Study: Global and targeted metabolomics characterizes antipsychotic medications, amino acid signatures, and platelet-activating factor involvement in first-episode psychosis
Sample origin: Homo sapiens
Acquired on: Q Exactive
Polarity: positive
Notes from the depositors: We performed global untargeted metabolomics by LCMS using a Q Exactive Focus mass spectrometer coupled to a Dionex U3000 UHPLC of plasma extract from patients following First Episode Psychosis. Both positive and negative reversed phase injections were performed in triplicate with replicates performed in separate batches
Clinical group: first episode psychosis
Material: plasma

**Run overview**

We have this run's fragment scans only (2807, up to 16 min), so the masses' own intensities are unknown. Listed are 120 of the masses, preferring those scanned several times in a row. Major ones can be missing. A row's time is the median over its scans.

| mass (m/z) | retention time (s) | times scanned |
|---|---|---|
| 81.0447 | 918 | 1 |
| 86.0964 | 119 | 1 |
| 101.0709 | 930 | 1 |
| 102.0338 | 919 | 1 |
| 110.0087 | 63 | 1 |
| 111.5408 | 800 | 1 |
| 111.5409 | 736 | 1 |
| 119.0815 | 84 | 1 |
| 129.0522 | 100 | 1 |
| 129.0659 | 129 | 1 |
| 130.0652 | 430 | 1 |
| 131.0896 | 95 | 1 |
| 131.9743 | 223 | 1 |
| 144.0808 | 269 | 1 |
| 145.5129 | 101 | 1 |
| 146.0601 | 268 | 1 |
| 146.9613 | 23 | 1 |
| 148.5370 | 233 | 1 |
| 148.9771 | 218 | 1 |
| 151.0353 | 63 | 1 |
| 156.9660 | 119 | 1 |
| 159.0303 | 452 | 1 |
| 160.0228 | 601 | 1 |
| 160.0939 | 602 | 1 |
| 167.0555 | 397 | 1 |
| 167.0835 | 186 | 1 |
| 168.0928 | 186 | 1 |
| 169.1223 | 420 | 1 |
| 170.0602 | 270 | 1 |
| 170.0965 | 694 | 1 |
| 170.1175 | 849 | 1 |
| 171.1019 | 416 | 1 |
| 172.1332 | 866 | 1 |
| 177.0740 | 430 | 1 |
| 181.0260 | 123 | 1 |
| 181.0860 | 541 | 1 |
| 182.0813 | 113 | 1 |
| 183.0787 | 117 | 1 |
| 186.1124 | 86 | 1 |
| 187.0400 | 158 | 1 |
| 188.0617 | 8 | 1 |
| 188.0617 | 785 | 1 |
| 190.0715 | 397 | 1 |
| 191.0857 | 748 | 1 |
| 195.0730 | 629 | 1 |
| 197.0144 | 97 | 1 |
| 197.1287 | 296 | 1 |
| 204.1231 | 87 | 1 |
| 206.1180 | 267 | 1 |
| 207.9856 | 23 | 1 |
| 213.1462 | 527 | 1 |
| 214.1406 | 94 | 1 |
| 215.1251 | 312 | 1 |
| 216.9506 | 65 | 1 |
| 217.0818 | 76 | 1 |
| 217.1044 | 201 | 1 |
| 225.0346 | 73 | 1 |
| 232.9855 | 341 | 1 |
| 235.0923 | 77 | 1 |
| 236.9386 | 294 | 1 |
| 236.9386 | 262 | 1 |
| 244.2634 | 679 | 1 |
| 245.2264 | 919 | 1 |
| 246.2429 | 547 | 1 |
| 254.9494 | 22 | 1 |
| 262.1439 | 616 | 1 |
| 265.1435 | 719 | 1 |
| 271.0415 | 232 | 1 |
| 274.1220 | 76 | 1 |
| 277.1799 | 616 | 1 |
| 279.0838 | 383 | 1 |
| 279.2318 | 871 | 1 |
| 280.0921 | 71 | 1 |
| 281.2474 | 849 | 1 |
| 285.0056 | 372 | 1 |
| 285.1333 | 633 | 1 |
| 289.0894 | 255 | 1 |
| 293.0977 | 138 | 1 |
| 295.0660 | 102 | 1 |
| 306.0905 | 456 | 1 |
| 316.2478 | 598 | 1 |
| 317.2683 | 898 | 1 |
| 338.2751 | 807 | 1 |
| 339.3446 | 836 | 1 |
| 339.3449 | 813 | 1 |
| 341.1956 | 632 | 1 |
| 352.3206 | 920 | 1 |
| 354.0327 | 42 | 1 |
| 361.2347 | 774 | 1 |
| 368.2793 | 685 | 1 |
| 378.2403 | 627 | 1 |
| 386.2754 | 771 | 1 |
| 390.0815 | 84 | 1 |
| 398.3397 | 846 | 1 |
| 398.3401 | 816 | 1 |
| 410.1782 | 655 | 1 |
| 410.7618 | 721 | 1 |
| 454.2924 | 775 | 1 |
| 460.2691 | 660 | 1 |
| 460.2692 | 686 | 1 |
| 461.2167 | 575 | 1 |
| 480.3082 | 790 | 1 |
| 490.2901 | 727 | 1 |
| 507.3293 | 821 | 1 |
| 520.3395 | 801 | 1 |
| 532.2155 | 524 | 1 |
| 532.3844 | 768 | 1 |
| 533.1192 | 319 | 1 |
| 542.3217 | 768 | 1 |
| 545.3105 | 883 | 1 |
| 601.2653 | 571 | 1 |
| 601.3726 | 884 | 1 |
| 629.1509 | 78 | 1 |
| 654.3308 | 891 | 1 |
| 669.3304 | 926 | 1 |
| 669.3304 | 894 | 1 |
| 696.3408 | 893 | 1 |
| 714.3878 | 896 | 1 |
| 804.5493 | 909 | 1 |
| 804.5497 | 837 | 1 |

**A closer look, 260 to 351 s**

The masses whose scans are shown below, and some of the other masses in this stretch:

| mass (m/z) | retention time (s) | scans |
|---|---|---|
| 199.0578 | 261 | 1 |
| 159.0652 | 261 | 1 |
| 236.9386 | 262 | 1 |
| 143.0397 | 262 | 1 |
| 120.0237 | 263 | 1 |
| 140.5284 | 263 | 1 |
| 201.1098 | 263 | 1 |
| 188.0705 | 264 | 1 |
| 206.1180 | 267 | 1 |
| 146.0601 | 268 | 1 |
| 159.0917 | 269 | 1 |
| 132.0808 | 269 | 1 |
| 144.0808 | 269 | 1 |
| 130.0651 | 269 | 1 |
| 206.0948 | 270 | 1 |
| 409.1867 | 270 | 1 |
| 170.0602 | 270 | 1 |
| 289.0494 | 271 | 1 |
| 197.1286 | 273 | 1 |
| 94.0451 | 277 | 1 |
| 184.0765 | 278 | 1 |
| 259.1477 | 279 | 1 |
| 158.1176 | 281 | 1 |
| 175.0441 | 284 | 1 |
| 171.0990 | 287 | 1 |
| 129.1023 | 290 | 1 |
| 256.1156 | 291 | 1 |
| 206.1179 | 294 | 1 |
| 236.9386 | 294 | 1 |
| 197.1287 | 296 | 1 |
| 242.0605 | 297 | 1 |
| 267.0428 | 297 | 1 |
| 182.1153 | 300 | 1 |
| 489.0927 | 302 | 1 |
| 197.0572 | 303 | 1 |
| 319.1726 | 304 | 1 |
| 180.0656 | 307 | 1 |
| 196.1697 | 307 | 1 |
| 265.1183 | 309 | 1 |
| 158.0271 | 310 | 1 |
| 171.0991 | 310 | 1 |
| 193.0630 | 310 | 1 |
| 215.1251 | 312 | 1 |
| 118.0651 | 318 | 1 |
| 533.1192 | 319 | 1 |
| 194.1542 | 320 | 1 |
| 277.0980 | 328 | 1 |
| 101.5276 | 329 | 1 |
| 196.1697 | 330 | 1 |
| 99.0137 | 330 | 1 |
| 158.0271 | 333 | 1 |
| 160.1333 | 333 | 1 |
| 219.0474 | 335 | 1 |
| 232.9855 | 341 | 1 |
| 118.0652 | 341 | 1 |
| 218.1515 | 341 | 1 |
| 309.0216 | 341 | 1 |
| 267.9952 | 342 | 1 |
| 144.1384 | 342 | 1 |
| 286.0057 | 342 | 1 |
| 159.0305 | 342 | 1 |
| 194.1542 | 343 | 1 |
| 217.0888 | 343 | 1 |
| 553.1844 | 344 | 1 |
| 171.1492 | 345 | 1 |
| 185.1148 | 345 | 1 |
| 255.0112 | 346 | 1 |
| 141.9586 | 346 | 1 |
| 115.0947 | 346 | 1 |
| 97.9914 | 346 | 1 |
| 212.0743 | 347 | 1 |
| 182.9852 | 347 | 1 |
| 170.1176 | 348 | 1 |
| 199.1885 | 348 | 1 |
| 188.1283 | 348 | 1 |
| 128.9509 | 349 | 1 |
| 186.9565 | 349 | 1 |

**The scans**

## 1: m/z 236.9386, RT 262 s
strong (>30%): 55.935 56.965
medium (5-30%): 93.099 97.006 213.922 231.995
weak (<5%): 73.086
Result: Likely inorganic or metal-containing ion. Estimated probability 0.80.

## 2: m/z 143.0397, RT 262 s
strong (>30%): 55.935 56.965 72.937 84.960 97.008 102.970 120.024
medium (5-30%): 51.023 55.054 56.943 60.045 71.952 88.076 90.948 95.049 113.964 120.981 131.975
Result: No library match. Formula: undetermined. Low-mass fragments fit 95.049 C6H7O+.

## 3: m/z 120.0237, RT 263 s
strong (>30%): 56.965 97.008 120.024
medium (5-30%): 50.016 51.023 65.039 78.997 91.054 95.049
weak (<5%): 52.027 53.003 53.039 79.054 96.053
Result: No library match. Formula: undetermined.

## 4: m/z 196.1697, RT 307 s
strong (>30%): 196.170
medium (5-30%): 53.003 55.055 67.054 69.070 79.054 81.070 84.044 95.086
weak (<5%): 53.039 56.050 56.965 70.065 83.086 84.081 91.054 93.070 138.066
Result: Ion C12H22NO+, likely [M+H]+ of C12H21NO; structure open. Estimated probability 0.74.
Peak formulas, by exact mass:
- 53.003 C3HO+
- 53.039 C4H5+
- 55.055 C4H7+
- 56.050 C3H6N+
- 67.054 C5H7+
- 69.070 C5H9+
- 70.065 C4H8N+
- 79.054 C6H7+
- 81.070 C6H9+
- 83.086 C6H11+
- 84.044 C4H6NO+
- 84.081 C5H10N+
- 91.054 C7H7+
- 93.070 C7H9+
- 95.086 C7H11+
- 196.170 C12H22NO+ (precursor)
Possible structures for C12H21NO [M+H]+ (probability):
- 5-[(E)-oct-1-enyl]pyrrolidin-2-one, CCCCCCC=CC1CCC(=O)N1, p=0.16
- none of these, p=0.84

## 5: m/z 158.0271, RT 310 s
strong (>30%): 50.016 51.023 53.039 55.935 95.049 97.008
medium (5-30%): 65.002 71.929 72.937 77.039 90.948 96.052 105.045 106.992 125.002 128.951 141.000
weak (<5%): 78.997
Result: Composition C6H8NO2S+; not identified further. Estimated probability 1.00.
Peak formulas, by exact mass:
- 50.016 C4H2+•
- 51.023 C4H3+
- 53.039 C4H5+
- 65.002 C4HO+ loss of C2H7NOS
- 77.039 C6H5+ loss of H3NO2S
- 95.049 C6H7O+ loss of HNOS
- 141.000 C6H5O2S+ loss of NH3

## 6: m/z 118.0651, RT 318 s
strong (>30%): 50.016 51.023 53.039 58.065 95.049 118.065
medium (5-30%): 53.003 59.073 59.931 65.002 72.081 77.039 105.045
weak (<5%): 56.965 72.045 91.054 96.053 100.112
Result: Composition C8H8N+; not identified further. Estimated probability 0.99.
Peak formulas, by exact mass:
- 50.016 C4H2+•
- 51.023 C4H3+ loss of C4H5N
- 53.039 C4H5+ loss of C4H3N
- 77.039 C6H5+ loss of C2H3N
- 91.054 C7H7+ loss of HCN
- 118.065 C8H8N+ (precursor)

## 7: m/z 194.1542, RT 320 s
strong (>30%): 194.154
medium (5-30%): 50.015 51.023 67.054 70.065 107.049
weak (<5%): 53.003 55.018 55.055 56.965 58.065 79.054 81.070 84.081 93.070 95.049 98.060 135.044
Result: Best ion formula, uncertain: C12H20NO+. Estimated probability 0.75.
Peak formulas, by exact mass:
- 50.015 C4H2+•
- 51.023 C4H3+
- 53.003 C3HO+
- 55.018 C3H3O+
- 55.055 C4H7+
- 58.065 C3H8N+
- 67.054 C5H7+
- 70.065 C4H8N+
- 79.054 C6H7+
- 81.070 C6H9+
- 84.081 C5H10N+
- 93.070 C7H9+
- 95.049 C6H7O+ loss of C6H13N
- 98.060 C5H8NO+ loss of C7H12
- 107.049 C7H7O+ loss of C5H13N
- 194.154 C12H20NO+ (precursor)

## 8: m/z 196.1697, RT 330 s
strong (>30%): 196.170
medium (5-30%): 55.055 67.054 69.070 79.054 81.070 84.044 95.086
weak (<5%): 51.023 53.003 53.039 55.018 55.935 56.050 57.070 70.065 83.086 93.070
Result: Ion C12H22NO+, likely [M+H]+ of C12H21NO; structure open. Estimated probability 0.75.
Peak formulas, by exact mass:
- 51.023 C4H3+
- 53.003 C3HO+
- 53.039 C4H5+
- 55.018 C3H3O+
- 55.055 C4H7+
- 56.050 C3H6N+
- 57.070 C4H9+
- 67.054 C5H7+
- 69.070 C5H9+
- 70.065 C4H8N+
- 79.054 C6H7+
- 81.070 C6H9+
- 83.086 C6H11+
- 84.044 C4H6NO+
- 93.070 C7H9+
- 95.086 C7H11+
- 196.170 C12H22NO+ (precursor)
Possible structures for C12H21NO [M+H]+ (probability):
- 5-[(E)-oct-1-enyl]pyrrolidin-2-one, CCCCCCC=CC1CCC(=O)N1, p=0.17
- none of these, p=0.83

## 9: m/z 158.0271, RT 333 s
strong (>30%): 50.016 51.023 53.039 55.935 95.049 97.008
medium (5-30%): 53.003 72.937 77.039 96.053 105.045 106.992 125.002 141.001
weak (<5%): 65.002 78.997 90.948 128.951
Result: Composition C6H8NO2S+; not identified further. Estimated probability 1.00. Likely class: Benzene and substituted derivatives.
Peak formulas, by exact mass:
- 50.016 C4H2+•
- 51.023 C4H3+
- 53.003 C3HO+
- 53.039 C4H5+
- 65.002 C4HO+ loss of C2H7NOS
- 77.039 C6H5+ loss of H3NO2S
- 95.049 C6H7O+ loss of HNOS
- 141.001 C6H5O2S+ loss of NH3

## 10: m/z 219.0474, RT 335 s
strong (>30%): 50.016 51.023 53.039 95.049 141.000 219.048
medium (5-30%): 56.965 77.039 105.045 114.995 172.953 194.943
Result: [M+H]+ of C12H10O2S: Diphenylsulfone, O=S(=O)(c1ccccc1)c1ccccc1. Estimated probability 0.93.
Peak formulas, by exact mass:
- 50.016 C4H2+•
- 51.023 C4H3+
- 53.039 C4H5+
- 77.039 C6H5+ phenyl
- 95.049 C6H7O+
- 141.000 C6H5O2S+ loss of C6H6
- 219.048 C12H11O2S+ (precursor)
Possible structures for C12H10O2S [M+H]+ (probability):
- Diphenylsulfone, O=S(=O)(c1ccccc1)c1ccccc1, p=0.93
- none of these, p=0.07

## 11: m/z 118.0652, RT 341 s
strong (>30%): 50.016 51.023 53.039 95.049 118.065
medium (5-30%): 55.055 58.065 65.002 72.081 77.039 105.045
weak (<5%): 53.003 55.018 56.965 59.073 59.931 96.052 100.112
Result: Composition C8H8N+; not identified further. Estimated probability 0.99.
Peak formulas, by exact mass:
- 50.016 C4H2+•
- 51.023 C4H3+ loss of C4H5N
- 53.039 C4H5+ loss of C4H3N
- 77.039 C6H5+ loss of C2H3N
- 118.065 C8H8N+ (precursor)

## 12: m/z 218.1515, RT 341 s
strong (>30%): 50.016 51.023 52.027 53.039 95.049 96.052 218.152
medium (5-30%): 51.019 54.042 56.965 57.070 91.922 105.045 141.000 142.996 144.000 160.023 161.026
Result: Composition C12H21NNaO+; not identified further. Another ion of the same compound would help confirm this. Estimated probability 0.96.
Peak formulas, by exact mass:
- 50.016 C4H2+•
- 51.023 C4H3+
- 53.039 C4H5+
- 57.070 C4H9+
- 95.049 C6H7O+
- 218.152 C12H21NNaO+ (precursor)

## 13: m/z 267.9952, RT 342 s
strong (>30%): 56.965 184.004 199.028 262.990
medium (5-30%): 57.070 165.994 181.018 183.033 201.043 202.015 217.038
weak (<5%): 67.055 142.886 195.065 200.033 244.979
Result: Likely calcium adduct ion: CaC9H10NO4S+. Estimated probability 0.78.

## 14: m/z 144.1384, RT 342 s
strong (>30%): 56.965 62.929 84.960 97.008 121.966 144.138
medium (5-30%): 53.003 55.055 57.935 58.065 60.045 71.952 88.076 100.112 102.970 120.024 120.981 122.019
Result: Ion C8H18NO+, likely [M+H]+ of C8H17NO; structure open. Much of the strong signal is not assigned to this ion.

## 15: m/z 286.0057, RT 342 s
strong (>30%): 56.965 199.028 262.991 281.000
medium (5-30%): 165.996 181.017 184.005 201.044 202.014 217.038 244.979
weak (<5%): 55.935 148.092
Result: Likely calcium adduct ion: CaC9H12NO5S+. Estimated probability 0.69.

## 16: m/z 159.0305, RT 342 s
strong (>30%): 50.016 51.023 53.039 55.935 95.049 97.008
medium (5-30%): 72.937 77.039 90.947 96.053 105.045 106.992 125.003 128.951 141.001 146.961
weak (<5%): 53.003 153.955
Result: Composition C6H8NO2S+; not identified further. What was isolated is the M+1 isotope of that ion. Estimated probability 0.98.

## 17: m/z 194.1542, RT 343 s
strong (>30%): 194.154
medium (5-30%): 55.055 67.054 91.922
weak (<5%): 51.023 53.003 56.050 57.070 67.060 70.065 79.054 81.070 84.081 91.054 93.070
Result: Composition C12H20NO+; not identified further. Estimated probability 0.98.
Peak formulas, by exact mass:
- 51.023 C4H3+
- 53.003 C3HO+
- 55.055 C4H7+
- 56.050 C3H6N+
- 57.070 C4H9+
- 67.054 C5H7+
- 70.065 C4H8N+
- 79.054 C6H7+
- 81.070 C6H9+
- 84.081 C5H10N+
- 91.054 C7H7+
- 93.070 C7H9+
- 194.154 C12H20NO+ (precursor)
Possible structures for C12H19NO [M+H]+ (probability):
- 1-azatricyclo[7.3.1.05,13]tridecan-2-one, O=C1CCC2CCCC3CCCN1C32, p=0.18
- none of these, p=0.82

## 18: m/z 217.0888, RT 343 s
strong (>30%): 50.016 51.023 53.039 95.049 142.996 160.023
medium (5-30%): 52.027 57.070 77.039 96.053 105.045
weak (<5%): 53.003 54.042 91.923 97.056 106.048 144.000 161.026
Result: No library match. Tentative formulas, best first: C10H17O3S+, score 0.24. Low-mass fragments fit 95.049 C6H7O+, 57.070 C4H9+, 53.039 C4H5+, 51.023 C4H3+.

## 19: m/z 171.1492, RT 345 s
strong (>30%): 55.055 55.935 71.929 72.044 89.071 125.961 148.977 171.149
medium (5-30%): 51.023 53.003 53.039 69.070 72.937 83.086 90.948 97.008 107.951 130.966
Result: Ion C9H19N2O+, likely [M+H]+ of C9H18N2O; structure open.

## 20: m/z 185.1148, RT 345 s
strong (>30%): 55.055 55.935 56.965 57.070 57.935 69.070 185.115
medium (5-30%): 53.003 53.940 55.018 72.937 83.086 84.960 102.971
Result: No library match. Formula: undetermined. Low-mass fragments fit 57.070 C4H9+.

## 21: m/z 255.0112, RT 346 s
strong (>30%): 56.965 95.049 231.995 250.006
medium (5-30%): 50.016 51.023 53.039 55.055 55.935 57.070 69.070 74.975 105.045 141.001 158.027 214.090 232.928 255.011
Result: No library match. Formula: undetermined. Low-mass fragments fit 53.039 C4H5+, 51.023 C4H3+.

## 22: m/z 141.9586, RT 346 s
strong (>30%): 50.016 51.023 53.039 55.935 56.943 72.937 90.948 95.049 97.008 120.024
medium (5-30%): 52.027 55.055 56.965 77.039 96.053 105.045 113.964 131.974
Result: Likely iron adduct ion: FeC3H4NO2+. Estimated probability 0.97.

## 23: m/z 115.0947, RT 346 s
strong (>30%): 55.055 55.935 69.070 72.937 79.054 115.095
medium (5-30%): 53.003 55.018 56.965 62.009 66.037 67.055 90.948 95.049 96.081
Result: Tentatively Caprolactam, OC1=NCCCCC1 (C6H11NO, [M+H]+). What was isolated is the M+1 isotope of that ion. Estimated probability 0.67.

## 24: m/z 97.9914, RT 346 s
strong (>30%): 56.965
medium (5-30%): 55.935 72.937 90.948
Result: Likely inorganic or metal-containing ion. Estimated probability 0.80.

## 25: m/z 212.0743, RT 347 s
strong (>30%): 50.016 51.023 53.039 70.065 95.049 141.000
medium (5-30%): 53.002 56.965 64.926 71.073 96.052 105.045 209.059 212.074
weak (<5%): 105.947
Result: Best ion formula, uncertain: C10H14NO2S+. Estimated probability 0.54.
Peak formulas, by exact mass:
- 50.016 C4H2+•
- 51.023 C4H3+
- 53.002 C3HO+
- 53.039 C4H5+
- 70.065 C4H8N+
- 95.049 C6H7O+
- 141.000 C6H5O2S+ loss of C4H9N
- 212.074 C10H14NO2S+ (precursor)
Possible structures for C10H13NO2S [M+H]+ (probability):
- 1-(benzenesulfonyl)pyrrolidine, O=S(=O)(c1ccccc1)N1CCCC1, p=0.44
- none of these, p=0.56

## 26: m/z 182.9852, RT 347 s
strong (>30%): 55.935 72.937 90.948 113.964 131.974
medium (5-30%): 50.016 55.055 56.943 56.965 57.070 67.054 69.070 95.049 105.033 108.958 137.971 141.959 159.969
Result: Likely inorganic or metal-containing ion. Estimated probability 0.80.

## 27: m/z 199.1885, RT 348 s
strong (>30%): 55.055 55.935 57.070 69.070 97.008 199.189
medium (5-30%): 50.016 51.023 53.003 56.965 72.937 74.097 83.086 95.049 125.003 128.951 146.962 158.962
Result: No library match. Formula: undetermined. Low-mass fragments fit 74.097 C4H12N+.

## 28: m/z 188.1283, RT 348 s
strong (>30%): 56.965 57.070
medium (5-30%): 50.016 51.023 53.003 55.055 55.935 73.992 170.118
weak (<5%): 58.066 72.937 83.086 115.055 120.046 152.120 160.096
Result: Best ion formula, uncertain: C9H18NO3+. Much of the strong signal is not assigned to this ion.

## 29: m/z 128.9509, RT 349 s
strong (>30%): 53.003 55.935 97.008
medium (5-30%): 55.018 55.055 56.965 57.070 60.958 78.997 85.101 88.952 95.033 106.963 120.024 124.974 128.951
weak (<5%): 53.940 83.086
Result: Likely iron adduct ion: FeC2H3NO2+. Estimated probability 0.97.

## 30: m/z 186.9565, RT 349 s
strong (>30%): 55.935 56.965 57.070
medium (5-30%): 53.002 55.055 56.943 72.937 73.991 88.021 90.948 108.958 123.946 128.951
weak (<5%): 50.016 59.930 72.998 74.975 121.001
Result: Likely inorganic or metal-containing ion. Estimated probability 0.80.

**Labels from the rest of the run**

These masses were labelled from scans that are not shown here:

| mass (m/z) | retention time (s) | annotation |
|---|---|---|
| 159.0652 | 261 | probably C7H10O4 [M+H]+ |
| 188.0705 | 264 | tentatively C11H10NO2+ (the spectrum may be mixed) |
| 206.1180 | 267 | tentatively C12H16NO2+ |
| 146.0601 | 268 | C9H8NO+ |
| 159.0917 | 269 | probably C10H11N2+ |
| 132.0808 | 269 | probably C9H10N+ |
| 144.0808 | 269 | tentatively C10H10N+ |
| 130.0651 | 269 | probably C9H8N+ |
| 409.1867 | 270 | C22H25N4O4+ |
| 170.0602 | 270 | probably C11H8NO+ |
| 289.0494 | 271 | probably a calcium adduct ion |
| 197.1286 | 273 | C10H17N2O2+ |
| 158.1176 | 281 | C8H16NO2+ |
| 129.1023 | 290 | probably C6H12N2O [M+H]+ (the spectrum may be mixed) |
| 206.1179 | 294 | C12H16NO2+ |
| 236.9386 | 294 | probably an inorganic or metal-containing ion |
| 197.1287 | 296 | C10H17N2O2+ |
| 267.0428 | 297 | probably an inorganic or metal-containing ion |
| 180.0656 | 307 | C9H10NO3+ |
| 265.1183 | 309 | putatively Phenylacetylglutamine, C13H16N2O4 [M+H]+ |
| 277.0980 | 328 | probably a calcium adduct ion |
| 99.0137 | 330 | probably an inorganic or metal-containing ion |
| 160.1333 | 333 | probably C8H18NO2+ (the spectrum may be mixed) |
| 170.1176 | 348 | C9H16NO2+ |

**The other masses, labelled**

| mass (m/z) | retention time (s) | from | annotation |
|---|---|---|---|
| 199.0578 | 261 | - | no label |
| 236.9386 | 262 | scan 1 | probably an inorganic or metal-containing ion |
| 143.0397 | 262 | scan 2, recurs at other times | no label (perhaps background, or a peak's tail) |
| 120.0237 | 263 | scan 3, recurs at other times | no label (perhaps background, or a peak's tail) |
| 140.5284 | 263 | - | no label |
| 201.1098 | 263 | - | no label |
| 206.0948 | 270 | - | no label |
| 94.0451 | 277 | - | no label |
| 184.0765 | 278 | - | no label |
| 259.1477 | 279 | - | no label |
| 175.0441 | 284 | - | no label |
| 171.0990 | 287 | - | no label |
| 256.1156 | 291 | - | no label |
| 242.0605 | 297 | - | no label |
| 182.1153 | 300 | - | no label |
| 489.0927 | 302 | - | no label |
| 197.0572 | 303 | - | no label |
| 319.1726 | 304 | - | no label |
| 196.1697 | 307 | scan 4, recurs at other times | probably C12H21NO [M+H]+ (perhaps background, or a peak's tail) |
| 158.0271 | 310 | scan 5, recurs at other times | C6H8NO2S+ (perhaps background, or a peak's tail) |
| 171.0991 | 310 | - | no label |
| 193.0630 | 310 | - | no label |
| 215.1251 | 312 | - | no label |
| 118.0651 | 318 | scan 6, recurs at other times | C8H8N+ (perhaps background, or a peak's tail) |
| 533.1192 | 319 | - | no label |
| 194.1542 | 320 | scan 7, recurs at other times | tentatively C12H20NO+ (perhaps background, or a peak's tail) |
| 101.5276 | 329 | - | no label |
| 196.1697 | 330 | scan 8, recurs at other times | probably C12H21NO [M+H]+ (perhaps background, or a peak's tail) |
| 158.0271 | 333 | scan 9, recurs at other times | C6H8NO2S+ (perhaps background, or a peak's tail) |
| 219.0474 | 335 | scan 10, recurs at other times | Diphenylsulfone, C12H10O2S [M+H]+, usually a lab contaminant (perhaps background, or a peak's tail) |
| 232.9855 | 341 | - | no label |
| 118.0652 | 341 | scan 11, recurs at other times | C8H8N+ (perhaps background, or a peak's tail) |
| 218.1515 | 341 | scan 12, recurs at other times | probably C12H21NNaO+ (perhaps background, or a peak's tail) |
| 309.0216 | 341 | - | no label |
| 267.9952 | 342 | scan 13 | probably a calcium adduct ion |
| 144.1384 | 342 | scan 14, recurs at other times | probably C8H17NO [M+H]+ (the spectrum may be mixed) (perhaps background, or a peak's tail) |
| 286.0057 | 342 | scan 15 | probably a calcium adduct ion |
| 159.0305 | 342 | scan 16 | perhaps an isotope peak of C6H8NO2S+ |
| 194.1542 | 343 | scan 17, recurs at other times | C12H20NO+ (perhaps background, or a peak's tail) |
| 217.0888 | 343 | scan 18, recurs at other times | no label (perhaps background, or a peak's tail) |
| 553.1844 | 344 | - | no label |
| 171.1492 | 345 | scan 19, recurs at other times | probably C9H18N2O [M+H]+ (perhaps background, or a peak's tail) |
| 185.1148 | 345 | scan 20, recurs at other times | no label (perhaps background, or a peak's tail) |
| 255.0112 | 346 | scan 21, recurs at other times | no label (perhaps background, or a peak's tail) |
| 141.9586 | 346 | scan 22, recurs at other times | probably an iron adduct ion (perhaps background, or a peak's tail) |
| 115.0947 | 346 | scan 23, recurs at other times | perhaps an isotope peak of C6H12NO+ (perhaps background, or a peak's tail) |
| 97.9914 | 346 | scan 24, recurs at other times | probably an inorganic or metal-containing ion (perhaps background, or a peak's tail) |
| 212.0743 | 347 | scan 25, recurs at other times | tentatively C10H14NO2S+ (perhaps background, or a peak's tail) |
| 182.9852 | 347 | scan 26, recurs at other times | probably an inorganic or metal-containing ion (perhaps background, or a peak's tail) |
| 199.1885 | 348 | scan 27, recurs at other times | no label (perhaps background, or a peak's tail) |
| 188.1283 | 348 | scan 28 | tentatively C9H18NO3+ (the spectrum may be mixed) |
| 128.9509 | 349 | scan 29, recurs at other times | probably an iron adduct ion (perhaps background, or a peak's tail) |
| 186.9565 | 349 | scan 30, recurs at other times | probably an inorganic or metal-containing ion (perhaps background, or a peak's tail) |